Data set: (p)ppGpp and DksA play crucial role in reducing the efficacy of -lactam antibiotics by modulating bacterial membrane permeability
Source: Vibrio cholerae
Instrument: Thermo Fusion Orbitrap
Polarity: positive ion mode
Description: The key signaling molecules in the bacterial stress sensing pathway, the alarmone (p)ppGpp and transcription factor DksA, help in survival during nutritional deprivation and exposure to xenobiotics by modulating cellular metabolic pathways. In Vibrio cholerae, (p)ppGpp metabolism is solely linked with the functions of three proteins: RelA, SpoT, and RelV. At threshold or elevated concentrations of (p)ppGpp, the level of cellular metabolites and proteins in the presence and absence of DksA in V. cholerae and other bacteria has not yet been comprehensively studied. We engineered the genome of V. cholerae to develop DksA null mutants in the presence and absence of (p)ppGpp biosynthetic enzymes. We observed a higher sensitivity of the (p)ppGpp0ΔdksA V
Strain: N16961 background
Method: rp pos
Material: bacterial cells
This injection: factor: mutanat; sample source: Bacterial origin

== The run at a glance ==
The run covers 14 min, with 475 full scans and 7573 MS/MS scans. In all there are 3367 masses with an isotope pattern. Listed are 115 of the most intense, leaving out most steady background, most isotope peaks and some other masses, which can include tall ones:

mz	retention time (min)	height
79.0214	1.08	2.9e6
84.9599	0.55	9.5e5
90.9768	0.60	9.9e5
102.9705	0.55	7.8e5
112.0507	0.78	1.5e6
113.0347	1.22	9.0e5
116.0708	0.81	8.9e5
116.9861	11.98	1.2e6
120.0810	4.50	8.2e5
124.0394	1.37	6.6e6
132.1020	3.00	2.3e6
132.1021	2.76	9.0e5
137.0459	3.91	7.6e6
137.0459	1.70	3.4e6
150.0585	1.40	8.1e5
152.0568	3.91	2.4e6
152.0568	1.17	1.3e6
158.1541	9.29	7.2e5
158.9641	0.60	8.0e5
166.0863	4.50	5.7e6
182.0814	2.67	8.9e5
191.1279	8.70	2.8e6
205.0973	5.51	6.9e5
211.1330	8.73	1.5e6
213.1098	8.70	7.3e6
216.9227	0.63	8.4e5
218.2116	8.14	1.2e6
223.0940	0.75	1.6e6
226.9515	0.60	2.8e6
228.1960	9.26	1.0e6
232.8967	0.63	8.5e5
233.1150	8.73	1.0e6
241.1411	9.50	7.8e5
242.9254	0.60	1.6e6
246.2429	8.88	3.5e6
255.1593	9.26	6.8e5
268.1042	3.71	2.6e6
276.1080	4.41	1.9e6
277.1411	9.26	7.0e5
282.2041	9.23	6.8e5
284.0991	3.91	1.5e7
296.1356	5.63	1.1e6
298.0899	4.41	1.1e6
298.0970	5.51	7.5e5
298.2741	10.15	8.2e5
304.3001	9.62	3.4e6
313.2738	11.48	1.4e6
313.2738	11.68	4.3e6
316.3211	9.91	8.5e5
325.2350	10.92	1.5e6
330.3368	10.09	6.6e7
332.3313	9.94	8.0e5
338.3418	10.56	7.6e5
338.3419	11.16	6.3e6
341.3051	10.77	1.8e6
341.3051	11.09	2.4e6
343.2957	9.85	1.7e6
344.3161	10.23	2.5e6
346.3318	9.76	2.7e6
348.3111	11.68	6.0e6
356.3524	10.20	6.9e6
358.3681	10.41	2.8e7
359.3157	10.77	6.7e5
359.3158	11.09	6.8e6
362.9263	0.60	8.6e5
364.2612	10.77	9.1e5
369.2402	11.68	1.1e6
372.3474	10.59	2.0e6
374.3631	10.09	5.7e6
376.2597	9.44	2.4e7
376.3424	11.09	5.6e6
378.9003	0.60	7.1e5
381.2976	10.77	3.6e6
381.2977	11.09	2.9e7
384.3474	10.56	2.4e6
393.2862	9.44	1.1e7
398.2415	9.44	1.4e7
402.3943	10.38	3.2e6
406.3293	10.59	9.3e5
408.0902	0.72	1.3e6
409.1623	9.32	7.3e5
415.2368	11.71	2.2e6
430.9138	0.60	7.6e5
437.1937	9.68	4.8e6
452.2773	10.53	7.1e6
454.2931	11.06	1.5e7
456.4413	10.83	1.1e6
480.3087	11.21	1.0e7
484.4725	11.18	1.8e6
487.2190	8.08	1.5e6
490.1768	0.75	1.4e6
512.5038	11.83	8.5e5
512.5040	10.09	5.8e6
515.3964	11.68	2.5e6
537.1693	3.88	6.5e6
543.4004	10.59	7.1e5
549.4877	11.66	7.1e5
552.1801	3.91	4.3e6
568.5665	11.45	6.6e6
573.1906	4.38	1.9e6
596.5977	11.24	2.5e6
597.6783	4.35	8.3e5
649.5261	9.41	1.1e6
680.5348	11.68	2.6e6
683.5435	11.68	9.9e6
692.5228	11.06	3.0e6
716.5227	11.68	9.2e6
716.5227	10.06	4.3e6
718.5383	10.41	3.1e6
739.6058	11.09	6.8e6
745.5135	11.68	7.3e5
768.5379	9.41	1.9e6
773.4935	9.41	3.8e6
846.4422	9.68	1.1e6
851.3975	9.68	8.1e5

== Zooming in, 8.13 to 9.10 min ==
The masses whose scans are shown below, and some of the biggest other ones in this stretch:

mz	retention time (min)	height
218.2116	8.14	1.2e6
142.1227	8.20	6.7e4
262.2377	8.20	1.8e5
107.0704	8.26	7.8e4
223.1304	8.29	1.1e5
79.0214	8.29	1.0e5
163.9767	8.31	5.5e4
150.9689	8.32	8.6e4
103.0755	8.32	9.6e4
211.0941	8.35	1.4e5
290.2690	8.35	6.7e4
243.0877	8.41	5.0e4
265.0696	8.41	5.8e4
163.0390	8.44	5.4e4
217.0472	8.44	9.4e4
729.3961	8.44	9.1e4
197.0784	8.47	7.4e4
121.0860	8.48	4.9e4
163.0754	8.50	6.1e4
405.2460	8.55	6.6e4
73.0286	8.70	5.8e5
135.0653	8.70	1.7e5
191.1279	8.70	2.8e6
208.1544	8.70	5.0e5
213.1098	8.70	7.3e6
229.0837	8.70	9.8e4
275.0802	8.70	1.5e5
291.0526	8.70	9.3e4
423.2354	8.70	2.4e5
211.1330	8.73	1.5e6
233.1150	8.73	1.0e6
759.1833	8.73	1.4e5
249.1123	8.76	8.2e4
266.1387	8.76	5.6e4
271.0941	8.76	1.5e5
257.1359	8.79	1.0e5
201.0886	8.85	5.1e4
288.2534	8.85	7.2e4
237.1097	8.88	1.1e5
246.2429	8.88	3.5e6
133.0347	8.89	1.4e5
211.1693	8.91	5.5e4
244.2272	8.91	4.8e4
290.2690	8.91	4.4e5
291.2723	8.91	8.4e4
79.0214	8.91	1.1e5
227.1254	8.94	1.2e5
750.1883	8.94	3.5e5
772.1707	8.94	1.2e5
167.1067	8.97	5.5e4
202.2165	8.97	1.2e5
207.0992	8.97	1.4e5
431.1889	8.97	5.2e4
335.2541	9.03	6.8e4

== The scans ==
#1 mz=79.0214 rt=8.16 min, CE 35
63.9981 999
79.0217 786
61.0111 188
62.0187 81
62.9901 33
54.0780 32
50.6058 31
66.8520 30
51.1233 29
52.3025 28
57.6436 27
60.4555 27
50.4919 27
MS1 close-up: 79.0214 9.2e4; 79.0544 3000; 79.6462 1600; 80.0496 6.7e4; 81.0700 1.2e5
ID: Best structure, with high confidence: Dimethyl sulfoxide, C[S+](C)[O-] (C2H6OS, [M+H]+). Estimated probability 0.90.
Peaks: m/z 61.0111 C2H5S+ loss of H2O | m/z 79.0217 C2H7OS+ precursor
Ranked candidates for C2H6OS [M+H]+: 0.90 Dimethyl sulfoxide, C[S+](C)[O-] | 0.10 other

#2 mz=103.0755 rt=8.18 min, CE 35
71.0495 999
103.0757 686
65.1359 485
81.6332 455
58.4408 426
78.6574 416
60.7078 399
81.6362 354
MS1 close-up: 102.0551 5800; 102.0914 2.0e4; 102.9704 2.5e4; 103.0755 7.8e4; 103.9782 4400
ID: The ion is C5H11O2+. A better scan would help confirm this. Much of the strong signal is not assigned to this ion.

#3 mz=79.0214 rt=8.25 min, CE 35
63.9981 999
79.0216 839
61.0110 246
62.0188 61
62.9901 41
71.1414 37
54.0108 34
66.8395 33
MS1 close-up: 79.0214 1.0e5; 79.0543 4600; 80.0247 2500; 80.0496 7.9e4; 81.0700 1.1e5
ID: Best structure, with high confidence: Dimethyl sulfoxide, C[S+](C)[O-] (C2H6OS, [M+H]+). Estimated probability 0.90.
Peaks: m/z 61.0110 C2H5S+ loss of H2O | m/z 62.9901 CH3OS+ loss of CH4 | m/z 79.0216 C2H7OS+ precursor
Ranked candidates for C2H6OS [M+H]+: 0.90 Dimethyl sulfoxide, C[S+](C)[O-] | 0.10 other

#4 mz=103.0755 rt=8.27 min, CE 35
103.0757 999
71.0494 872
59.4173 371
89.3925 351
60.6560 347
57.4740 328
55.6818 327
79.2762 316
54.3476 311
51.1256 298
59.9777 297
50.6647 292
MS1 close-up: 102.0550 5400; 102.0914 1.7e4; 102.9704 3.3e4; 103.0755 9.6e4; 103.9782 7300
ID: The ion is C5H11O2+. A better scan would help confirm this. Much of the strong signal is not assigned to this ion.

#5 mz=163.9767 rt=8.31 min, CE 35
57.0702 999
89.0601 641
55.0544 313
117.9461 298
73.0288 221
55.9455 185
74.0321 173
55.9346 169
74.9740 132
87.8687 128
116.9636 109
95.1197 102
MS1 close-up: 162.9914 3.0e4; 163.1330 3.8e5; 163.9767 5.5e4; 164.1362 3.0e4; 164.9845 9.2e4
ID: Likely iron adduct ion: FeC3H8O4+. A better scan would help confirm this. Estimated probability 0.83.

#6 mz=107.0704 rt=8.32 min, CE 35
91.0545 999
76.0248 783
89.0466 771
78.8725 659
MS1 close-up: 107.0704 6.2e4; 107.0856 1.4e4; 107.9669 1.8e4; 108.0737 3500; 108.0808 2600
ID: Ion formula probably C4H11O3+. Much of the strong signal is not assigned to this ion.

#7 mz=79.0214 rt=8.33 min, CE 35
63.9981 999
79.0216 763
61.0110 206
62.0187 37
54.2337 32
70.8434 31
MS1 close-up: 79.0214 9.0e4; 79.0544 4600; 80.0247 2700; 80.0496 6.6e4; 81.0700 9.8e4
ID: Best structure, with high confidence: Dimethyl sulfoxide, C[S+](C)[O-] (C2H6OS, [M+H]+). Estimated probability 0.90.
Peaks: m/z 61.0110 C2H5S+ loss of H2O | m/z 79.0216 C2H7OS+ precursor
Ranked candidates for C2H6OS [M+H]+: 0.90 Dimethyl sulfoxide, C[S+](C)[O-] | 0.10 other

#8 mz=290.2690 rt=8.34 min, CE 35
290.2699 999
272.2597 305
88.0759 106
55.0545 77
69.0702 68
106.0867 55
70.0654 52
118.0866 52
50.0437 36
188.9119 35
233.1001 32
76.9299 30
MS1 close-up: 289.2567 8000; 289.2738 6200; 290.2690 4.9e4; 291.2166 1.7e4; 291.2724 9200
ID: C16H36NO3+; most likely C16H35NO3 as [M+H]+. No structure assigned. Estimated probability 0.96. Likely class: Organonitrogen compounds.
Peaks: m/z 55.0545 C4H7+ | m/z 69.0702 C5H9+ | m/z 70.0654 C4H8N+ | m/z 88.0759 C4H10NO+ | m/z 106.0867 C4H12NO2+ | m/z 118.0866 C5H12NO2+ | m/z 272.2597 C16H34NO2+ loss of H2O | m/z 290.2699 C16H36NO3+ precursor
Ranked candidates for C16H35NO3 [M+H]+: 0.14 1-[bis(2-hydroxyethyl)amino]dodecan-2-ol, CCCCCCCCCCC(O)CN(CCO)CCO | 0.86 other

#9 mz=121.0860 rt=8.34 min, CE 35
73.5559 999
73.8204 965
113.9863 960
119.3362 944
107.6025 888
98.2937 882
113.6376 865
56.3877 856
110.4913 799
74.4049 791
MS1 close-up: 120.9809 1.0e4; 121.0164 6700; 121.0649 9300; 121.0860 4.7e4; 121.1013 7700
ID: Ion formula probably C5H13O3+. A better scan would help confirm this. Much of the strong signal is not assigned to this ion.

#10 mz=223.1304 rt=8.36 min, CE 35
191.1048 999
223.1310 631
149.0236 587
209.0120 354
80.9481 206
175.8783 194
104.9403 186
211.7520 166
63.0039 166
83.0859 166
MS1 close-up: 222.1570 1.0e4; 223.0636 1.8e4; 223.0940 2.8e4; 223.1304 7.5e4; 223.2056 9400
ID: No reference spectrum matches. Formula: undetermined. Neutral losses: CH4O to 191.1048. By mass alone: 83.0859 C6H11+.

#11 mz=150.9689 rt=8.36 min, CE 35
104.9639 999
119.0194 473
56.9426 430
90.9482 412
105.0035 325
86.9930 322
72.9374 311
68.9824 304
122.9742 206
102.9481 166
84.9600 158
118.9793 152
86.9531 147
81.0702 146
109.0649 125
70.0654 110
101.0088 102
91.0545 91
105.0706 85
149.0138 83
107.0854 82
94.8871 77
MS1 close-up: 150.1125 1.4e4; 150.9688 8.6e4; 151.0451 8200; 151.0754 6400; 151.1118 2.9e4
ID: Likely iron adduct ion: FeC2H7O4+. Estimated probability 0.97.

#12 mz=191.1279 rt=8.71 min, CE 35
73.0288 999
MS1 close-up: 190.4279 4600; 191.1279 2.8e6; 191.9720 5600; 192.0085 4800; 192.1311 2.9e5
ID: C9H19O4+; most likely C9H18O4 as [M+H]+. No structure assigned. Estimated probability 0.95.
Peaks: m/z 73.0288 C3H5O2+
Ranked candidates for C9H18O4 [M+H]+: 0.26 2-(2-butoxyethoxy)ethyl formate, CCCCOCCOCCOC=O | 0.74 other

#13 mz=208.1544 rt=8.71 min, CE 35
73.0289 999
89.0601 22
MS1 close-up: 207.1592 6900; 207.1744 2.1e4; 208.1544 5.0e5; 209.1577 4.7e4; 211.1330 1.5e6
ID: Appears at about the same time as scan 12, and the two masses fit one molecule, C9H18O4, as [M+H]+ there and [M+NH4]+ here. The ion is then C9H22NO4+.
Peaks: m/z 73.0289 C3H5O2+

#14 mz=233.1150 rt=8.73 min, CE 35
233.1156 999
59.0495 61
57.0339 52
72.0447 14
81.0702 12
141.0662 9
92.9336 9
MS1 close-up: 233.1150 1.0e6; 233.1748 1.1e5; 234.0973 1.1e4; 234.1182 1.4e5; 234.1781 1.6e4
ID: The ion is C12H18NaO3+. This ion alone may not settle the call. Estimated probability 0.97.
Peaks: m/z 57.0339 C3H5O+ | m/z 59.0495 C3H7O+ | m/z 81.0702 C6H9+ | m/z 233.1156 C12H18NaO3+ precursor

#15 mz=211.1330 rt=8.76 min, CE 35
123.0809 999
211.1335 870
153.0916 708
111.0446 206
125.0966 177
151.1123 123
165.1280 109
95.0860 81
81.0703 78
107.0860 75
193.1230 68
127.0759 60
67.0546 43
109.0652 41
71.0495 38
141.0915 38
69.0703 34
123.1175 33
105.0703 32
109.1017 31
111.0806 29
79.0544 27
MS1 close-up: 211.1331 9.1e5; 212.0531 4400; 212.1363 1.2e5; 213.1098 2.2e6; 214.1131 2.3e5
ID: C12H19O3+; most likely C12H18O3 as [M+H]+. No structure assigned. Estimated probability 0.79.
Peaks: m/z 67.0546 C5H7+ | m/z 81.0703 C6H9+ | m/z 95.0860 C7H11+ | m/z 107.0860 C8H11+ | m/z 109.0652 C7H9O+ | m/z 111.0446 C6H7O2+ | m/z 123.0809 C8H11O+ loss of C4H8O2 | m/z 125.0966 C8H13O+ loss of C4H6O2 | m/z 127.0759 C7H11O2+ loss of C5H8O | m/z 151.1123 C10H15O+ loss of C2H4O2 | m/z 153.0916 C9H13O2+ loss of C3H6O | m/z 165.1280 C11H17O+ loss of CH2O2 | m/z 193.1230 C12H17O2+ loss of H2O | m/z 211.1335 C12H19O3+ precursor

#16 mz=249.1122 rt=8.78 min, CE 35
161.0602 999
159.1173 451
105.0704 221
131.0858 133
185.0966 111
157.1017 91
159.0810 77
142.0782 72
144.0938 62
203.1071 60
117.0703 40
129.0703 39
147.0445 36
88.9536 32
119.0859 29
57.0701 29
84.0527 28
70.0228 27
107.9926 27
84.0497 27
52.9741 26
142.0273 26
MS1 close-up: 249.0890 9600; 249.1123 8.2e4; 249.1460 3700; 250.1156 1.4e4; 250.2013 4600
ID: C14H17O4+; most likely C14H16O4 as [M+H]+. No structure assigned. Estimated probability 0.95.
Peaks: m/z 105.0704 C8H9+ | m/z 131.0858 C10H11+ | m/z 157.1017 C12H13+ loss of C2H4O4 | m/z 159.0810 C11H11O+ loss of C3H6O3 | m/z 159.1173 C12H15+ loss of C2H2O4 | m/z 161.0602 C10H9O2+ loss of C4H8O2 | m/z 185.0966 C13H13O+ loss of CH2O2 + H2O | m/z 203.1071 C13H15O2+ loss of CH2O2

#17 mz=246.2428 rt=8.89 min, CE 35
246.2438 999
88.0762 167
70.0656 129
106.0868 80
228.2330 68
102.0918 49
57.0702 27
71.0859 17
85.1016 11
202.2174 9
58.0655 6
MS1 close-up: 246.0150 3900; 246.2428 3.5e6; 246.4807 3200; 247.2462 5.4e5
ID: The ion is C14H32NO2+. Estimated probability 1.00.
Peaks: m/z 57.0702 C4H9+ | m/z 71.0859 C5H11+ | m/z 85.1016 C6H13+ | m/z 202.2174 C12H28NO+ loss of C2H4O | m/z 228.2330 C14H30NO+ loss of H2O | m/z 246.2438 C14H32NO2+ precursor

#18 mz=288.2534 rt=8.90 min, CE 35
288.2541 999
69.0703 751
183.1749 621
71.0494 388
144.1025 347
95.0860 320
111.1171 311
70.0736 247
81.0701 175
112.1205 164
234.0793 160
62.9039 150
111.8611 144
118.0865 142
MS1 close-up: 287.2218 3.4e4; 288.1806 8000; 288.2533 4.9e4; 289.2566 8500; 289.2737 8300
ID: Ion formula probably C16H34NO3+. Estimated probability 0.81.
Peaks: m/z 69.0703 C5H9+ | m/z 71.0494 C4H7O+ | m/z 81.0701 C6H9+ | m/z 95.0860 C7H11+ | m/z 111.1171 C8H15+ | m/z 118.0865 C5H12NO2+ | m/z 144.1025 C7H14NO2+ | m/z 183.1749 C12H23O+ | m/z 288.2541 C16H34NO3+ precursor

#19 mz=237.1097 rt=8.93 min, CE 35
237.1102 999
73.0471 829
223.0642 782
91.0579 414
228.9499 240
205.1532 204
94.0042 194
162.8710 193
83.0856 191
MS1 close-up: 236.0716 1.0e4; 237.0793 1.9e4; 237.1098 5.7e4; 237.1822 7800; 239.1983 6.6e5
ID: Likely siloxane background ion. Estimated probability 0.95.

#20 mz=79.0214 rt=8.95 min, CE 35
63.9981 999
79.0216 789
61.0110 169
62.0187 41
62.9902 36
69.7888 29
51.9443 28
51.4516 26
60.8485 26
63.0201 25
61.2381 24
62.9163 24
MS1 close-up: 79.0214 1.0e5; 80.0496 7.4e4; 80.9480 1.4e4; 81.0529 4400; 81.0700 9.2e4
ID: Likely Dimethyl sulfoxide, C[S+](C)[O-] (C2H6OS, [M+H]+). A better scan would help confirm this. Estimated probability 0.84.
Peaks: m/z 61.0110 C2H5S+ loss of H2O | m/z 79.0216 C2H7OS+ precursor
Ranked candidates for C2H6OS [M+H]+: 0.84 Dimethyl sulfoxide, C[S+](C)[O-] | 0.16 other

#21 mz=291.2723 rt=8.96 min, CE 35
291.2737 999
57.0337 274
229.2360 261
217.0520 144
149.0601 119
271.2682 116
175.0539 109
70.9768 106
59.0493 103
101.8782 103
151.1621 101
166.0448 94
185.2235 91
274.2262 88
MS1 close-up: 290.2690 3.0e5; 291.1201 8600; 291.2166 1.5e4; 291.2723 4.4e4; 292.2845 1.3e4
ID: Ion formula probably C16H36NO3+. What was isolated is the M+1 isotope of that ion.

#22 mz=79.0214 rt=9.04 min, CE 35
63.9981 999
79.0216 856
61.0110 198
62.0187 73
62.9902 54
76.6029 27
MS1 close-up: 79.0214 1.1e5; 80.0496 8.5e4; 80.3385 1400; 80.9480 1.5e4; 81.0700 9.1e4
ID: Best structure, with high confidence: Dimethyl sulfoxide, C[S+](C)[O-] (C2H6OS, [M+H]+). Estimated probability 0.90.
Peaks: m/z 61.0110 C2H5S+ loss of H2O | m/z 62.9902 CH3OS+ loss of CH4 | m/z 79.0216 C2H7OS+ precursor
Ranked candidates for C2H6OS [M+H]+: 0.90 Dimethyl sulfoxide, C[S+](C)[O-] | 0.10 other

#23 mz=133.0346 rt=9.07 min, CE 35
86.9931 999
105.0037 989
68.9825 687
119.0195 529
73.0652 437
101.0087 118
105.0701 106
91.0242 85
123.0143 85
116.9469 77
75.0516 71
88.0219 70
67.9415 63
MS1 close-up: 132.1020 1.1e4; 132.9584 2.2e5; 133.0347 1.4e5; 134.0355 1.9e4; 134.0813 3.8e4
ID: Likely magnesium adduct ion: MgC3H9O4+. Estimated probability 0.97. The spectrum may be mixed.

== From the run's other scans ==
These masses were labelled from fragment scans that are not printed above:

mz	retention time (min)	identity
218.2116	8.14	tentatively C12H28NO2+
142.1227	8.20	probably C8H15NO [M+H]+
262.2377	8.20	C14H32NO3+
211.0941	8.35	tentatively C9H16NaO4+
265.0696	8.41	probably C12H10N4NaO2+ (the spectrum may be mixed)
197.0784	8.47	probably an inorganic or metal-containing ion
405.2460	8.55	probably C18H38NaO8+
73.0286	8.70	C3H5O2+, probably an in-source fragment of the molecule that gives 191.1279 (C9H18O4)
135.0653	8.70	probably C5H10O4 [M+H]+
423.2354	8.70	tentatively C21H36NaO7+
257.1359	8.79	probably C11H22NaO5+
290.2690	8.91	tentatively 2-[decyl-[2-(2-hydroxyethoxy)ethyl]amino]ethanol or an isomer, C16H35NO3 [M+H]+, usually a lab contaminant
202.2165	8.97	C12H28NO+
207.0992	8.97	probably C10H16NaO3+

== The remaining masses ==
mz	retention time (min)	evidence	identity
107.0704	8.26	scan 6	tentatively C4H11O3+ (the spectrum may be mixed)
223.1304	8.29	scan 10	unknown
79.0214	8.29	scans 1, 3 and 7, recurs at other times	Dimethyl sulfoxide, C2H6OS [M+H]+, usually a lab contaminant (perhaps background, or a peak's tail)
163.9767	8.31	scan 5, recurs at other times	probably an iron adduct ion (perhaps background, or a peak's tail)
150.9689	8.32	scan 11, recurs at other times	probably an iron adduct ion (perhaps background, or a peak's tail)
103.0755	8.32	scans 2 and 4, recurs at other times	probably C5H11O2+ (the spectrum may be mixed) (perhaps background, or a peak's tail)
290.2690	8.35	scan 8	probably C16H35NO3 [M+H]+
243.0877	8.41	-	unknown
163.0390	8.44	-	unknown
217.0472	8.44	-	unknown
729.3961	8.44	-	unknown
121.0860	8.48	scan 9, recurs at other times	tentatively C5H13O3+ (the spectrum may be mixed) (perhaps background, or a peak's tail)
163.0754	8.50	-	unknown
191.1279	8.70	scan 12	probably C9H18O4 [M+H]+
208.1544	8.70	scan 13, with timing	probably [M+NH4]+ of the molecule that gives 191.1279 (C9H18O4)
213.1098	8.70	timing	probably [M+Na]+ of the molecule that gives 191.1279 (C9H18O4)
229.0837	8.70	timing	probably [M+K]+ of the molecule that gives 191.1279 (C9H18O4)
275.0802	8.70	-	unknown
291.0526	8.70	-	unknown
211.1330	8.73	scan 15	probably C12H18O3 [M+H]+
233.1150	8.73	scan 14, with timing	probably [M+Na]+ of the molecule that gives 211.1330 (C12H18O3)
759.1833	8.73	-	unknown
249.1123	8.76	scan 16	probably C14H16O4 [M+H]+
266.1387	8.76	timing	probably [M+NH4]+ of the molecule that gives 249.1123 (C14H16O4)
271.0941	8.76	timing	probably [M+Na]+ of the molecule that gives 249.1123 (C14H16O4)
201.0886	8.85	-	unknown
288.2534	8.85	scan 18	tentatively C16H34NO3+
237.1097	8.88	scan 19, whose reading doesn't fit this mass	unknown
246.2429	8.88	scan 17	C14H32NO2+
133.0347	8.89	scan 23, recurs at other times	probably a magnesium adduct ion (perhaps background, or a peak's tail)
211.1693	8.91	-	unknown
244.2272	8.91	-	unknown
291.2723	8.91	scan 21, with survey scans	probably an isotope peak of 290.2690
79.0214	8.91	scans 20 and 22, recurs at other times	likely Dimethyl sulfoxide, C2H6OS [M+H]+, usually a lab contaminant (perhaps background, or a peak's tail)
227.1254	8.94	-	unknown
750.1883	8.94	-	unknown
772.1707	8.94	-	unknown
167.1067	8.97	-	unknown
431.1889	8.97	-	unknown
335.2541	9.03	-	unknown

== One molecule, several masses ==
- At 8.70 min, 5 masses probably come from one molecule, C9H18O4: 191.1279 [M+H]+, 213.1098 [M+Na]+, 208.1544 [M+NH4]+, 229.0837 [M+K]+ and 73.0286 fragment.
- At 8.73 min, 2 masses probably come from one molecule, C12H18O3: 211.1330 [M+H]+ and 233.1150 [M+Na]+.
- At 8.76 min, 3 masses probably come from one molecule, C14H16O4: 249.1123 [M+H]+, 271.0941 [M+Na]+ and 266.1387 [M+NH4]+.